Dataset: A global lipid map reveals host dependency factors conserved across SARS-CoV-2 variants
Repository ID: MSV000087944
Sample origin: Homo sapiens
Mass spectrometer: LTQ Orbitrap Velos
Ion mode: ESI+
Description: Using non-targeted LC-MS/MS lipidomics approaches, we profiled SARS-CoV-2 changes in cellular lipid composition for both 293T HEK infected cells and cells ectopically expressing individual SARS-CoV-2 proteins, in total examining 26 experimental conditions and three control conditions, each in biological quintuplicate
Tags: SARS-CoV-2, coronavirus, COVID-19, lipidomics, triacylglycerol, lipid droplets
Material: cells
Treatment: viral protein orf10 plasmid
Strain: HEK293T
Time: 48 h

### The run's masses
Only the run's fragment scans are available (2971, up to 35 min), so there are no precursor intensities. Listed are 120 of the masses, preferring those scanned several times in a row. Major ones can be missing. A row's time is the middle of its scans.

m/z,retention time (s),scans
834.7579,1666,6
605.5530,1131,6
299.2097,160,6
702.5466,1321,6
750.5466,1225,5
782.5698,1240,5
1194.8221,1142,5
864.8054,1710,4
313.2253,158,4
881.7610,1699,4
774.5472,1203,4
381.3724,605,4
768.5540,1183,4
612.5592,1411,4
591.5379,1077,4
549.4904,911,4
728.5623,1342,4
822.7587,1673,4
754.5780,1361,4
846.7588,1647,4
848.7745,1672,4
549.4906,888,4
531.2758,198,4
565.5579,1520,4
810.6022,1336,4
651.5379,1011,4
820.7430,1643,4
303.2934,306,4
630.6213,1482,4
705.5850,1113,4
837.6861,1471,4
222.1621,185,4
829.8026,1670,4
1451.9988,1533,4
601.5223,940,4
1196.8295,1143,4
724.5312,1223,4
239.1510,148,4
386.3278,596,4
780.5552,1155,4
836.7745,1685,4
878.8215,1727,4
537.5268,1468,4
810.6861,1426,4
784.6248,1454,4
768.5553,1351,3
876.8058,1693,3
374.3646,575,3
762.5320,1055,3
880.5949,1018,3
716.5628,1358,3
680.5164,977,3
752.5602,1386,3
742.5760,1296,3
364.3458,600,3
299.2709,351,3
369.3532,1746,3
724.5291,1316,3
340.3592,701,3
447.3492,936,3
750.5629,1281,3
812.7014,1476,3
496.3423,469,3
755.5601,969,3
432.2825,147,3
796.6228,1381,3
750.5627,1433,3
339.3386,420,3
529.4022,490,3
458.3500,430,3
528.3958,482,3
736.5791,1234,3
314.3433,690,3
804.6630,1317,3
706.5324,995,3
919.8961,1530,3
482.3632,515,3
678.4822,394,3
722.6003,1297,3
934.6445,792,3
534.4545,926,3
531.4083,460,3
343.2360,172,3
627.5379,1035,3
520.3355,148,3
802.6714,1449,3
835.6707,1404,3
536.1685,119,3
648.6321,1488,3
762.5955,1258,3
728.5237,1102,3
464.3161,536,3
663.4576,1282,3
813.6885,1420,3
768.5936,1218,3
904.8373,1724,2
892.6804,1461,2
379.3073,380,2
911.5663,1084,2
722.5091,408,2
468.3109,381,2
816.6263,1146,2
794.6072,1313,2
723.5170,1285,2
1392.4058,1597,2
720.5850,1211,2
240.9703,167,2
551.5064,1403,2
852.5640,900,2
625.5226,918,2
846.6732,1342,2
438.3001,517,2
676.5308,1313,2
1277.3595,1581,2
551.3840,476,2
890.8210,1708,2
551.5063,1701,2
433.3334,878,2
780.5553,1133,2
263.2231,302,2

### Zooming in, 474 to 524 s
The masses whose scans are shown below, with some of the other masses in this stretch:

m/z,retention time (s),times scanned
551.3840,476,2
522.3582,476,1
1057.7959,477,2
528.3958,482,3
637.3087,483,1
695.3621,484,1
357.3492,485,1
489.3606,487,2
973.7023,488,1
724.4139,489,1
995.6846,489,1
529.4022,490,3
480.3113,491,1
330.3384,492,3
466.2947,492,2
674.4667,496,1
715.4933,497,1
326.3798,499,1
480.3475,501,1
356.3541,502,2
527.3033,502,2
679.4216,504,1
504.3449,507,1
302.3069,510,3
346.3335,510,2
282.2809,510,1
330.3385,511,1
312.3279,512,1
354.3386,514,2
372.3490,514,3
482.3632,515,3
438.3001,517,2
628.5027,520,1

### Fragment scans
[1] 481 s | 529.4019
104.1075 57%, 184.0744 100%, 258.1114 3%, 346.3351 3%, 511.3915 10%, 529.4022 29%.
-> Tentative formulas, best first: C32H53N2O4+ 0.82. The first would be C32H52N2O4 as [M+H]+. Under C32H53N2O4+: peaks explained: 511.3915 C32H51N2O3+, 104.1075 C5H14NO+. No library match.

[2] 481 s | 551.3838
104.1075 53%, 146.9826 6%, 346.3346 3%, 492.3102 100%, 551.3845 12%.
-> Precursor loses C3H9N to 492.3102. Fragments with one fitting formula: 104.1075 C5H14NO+. No confident formula. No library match.

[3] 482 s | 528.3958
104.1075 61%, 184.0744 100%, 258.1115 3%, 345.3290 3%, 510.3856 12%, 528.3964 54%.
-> Precursor loses H2O to 510.3856. Fragments with one fitting formula: 104.1075 C5H14NO+. No confident formula. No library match.

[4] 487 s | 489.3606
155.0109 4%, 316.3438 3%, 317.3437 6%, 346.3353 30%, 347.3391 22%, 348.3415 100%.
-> Ion formula probably C30H49O5+. This scan alone may not settle the call. Estimated probability 0.88.
Ranked candidates for C30H48O5 [M+H]+: bayogenin, CC1(C)CCC2(C(=O)O)CCC3(C)C(=CCC4C5(C)CC(O)C(O)C(C)(CO)C5CCC43C)C2C1, p=11%; not listed, p=89%

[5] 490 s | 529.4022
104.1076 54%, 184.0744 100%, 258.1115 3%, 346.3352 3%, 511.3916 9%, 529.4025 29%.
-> Level 4: C32H53N2O4+.
Annotated peaks: m/z 529.4025 precursor; m/z 511.3916 C32H51N2O3+; m/z 104.1076 C5H14NO+

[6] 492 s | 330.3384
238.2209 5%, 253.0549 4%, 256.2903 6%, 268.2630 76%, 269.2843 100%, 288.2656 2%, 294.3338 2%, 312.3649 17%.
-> The ion is C20H44NO2+.

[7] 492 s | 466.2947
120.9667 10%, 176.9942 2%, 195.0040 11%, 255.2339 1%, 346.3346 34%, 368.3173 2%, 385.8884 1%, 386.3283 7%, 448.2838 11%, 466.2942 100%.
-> Precursor loses H2O to 448.2838, HPO3 to 386.3283. No confident formula. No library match.

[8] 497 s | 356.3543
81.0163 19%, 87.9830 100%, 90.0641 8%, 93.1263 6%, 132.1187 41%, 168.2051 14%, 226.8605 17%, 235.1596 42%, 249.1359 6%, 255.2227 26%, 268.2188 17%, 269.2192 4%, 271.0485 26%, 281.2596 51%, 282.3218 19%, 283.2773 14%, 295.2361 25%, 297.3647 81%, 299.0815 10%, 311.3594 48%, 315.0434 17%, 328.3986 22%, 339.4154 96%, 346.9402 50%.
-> Ion formula probably C22H46NO2+. Much of the strong signal is not assigned to this ion.

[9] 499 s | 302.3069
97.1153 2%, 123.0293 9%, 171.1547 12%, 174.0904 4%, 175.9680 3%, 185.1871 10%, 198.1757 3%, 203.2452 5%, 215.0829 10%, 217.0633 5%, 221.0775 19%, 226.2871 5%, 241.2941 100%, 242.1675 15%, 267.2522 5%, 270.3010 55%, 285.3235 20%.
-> The ion is C18H40NO2+. Much of the strong signal is not assigned to this ion.

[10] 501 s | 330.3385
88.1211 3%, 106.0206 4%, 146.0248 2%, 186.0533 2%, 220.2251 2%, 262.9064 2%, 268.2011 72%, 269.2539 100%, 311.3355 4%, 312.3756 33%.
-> Ion formula probably C20H44NO2+. Much of the strong signal is not assigned to this ion.

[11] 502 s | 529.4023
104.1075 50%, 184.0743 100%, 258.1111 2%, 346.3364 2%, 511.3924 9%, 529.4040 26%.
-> Precursor ion composition C32H53N2O4+; no structure assigned.
Annotated peaks: m/z 529.4040 precursor; m/z 511.3924 C32H51N2O3+; m/z 104.1075 C5H14NO+

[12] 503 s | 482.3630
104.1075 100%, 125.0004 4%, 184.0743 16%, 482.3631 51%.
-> Probably LPC O-16:0, C24H52NO6P, as [M+H]+. Estimated probability 0.84.
Annotated peaks: m/z 482.3631 precursor; m/z 184.0743 C5H15NO4P+; m/z 104.1075 C5H14NO+

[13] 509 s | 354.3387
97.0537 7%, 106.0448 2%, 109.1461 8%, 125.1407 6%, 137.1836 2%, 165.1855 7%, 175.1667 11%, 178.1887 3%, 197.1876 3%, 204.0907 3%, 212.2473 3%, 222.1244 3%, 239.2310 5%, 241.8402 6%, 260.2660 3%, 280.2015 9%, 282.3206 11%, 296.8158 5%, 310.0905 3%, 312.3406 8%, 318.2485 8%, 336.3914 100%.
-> Ion formula probably C22H44NO2+. This scan alone may not settle the call. Much of the strong signal is not assigned to this ion.

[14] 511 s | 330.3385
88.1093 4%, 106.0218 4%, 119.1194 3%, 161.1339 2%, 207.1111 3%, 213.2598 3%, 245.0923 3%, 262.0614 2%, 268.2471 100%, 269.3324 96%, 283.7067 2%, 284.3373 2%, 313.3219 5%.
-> Ion formula probably C20H44NO2+. Much of the strong signal is not assigned to this ion.

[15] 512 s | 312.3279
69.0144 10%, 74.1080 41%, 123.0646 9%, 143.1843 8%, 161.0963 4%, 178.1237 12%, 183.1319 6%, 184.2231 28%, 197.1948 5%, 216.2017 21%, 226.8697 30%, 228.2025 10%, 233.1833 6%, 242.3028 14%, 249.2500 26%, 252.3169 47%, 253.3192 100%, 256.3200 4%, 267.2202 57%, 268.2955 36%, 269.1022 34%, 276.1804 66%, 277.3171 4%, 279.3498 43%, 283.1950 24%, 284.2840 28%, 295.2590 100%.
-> The ion is C20H42NO+. This scan alone may not settle the call. Much of the strong signal is not assigned to this ion.

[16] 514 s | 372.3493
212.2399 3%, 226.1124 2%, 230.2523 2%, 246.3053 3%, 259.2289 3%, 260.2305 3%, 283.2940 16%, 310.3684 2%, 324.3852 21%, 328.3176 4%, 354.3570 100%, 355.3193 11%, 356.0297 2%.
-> Ion formula probably C22H46NO3+. This scan alone may not settle the call. Much of the strong signal is not assigned to this ion.

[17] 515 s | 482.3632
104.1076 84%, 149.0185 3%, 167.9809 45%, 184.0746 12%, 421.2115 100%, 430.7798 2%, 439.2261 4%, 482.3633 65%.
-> The ion is C24H53NO6P+. This scan alone may not settle the call.

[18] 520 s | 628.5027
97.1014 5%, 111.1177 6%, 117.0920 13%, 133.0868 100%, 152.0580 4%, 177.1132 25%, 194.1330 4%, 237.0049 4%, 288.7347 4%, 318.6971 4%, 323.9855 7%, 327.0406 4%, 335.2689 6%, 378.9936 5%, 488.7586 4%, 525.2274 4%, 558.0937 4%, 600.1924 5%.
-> C32H70NO10+; most likely C32H66O10 as [M+NH4]+. No structure assigned. Estimated probability 0.93. Class: Organooxygen compounds.
Ranked candidates for C32H66O10 [M+NH4]+: CCCCCCCCCCCCCCOCCOCCOCCOCCOCCOCCOCCOCCOCCO, p=48%; not listed, p=52%
Annotated peaks: m/z 177.1132 C8H17O4+; m/z 133.0868 C6H13O3+; m/z 117.0920 C6H13O2+; m/z 111.1177 C8H15+; m/z 97.1014 C7H13+

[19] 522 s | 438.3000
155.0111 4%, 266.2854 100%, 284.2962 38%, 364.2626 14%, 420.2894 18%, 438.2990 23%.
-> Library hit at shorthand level: LPE O-16:1 | C21H44NO6P | [M+H]+. Class: ether lysophosphatidylethanolamine.
Annotated peaks: m/z 438.2990 precursor; m/z 420.2894 C21H43NO5P+; m/z 364.2626 C18H39NO4P+; m/z 284.2962 C18H38NO+; m/z 266.2854 C18H36N+; m/z 155.0111 C3H8O5P+

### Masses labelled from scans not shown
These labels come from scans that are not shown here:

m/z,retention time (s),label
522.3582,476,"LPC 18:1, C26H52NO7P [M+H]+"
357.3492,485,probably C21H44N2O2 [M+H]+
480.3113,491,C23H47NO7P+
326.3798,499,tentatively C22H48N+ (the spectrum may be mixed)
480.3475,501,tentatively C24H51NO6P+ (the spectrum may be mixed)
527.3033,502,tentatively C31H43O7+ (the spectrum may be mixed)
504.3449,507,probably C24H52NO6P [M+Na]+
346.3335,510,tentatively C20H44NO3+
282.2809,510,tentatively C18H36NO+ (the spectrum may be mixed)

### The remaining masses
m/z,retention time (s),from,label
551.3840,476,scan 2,no label
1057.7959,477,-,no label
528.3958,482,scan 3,no label
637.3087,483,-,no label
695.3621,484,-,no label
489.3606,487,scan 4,tentatively C30H49O5+
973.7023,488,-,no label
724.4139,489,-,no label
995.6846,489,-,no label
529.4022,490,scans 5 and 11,C32H53N2O4+
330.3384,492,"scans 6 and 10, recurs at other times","probably C20H44NO2+ (perhaps background, or a peak's tail)"
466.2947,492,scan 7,no label
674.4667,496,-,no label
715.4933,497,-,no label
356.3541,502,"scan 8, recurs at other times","tentatively C22H46NO2+ (the spectrum may be mixed) (perhaps background, or a peak's tail)"
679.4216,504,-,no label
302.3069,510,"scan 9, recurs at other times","probably C18H40NO2+ (the spectrum may be mixed) (perhaps background, or a peak's tail)"
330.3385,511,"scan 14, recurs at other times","tentatively C20H44NO2+ (the spectrum may be mixed) (perhaps background, or a peak's tail)"
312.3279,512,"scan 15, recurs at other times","probably C20H42NO+ (the spectrum may be mixed) (perhaps background, or a peak's tail)"
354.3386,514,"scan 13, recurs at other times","tentatively C22H44NO2+ (the spectrum may be mixed) (perhaps background, or a peak's tail)"
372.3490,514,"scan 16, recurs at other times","tentatively C22H46NO3+ (the spectrum may be mixed) (perhaps background, or a peak's tail)"
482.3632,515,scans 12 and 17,"likely LPC O-16:0, C24H52NO6P [M+H]+"
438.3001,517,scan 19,"putatively LPE O-16:1, C21H44NO6P [M+H]+"
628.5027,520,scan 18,probably C32H66O10 [M+NH4]+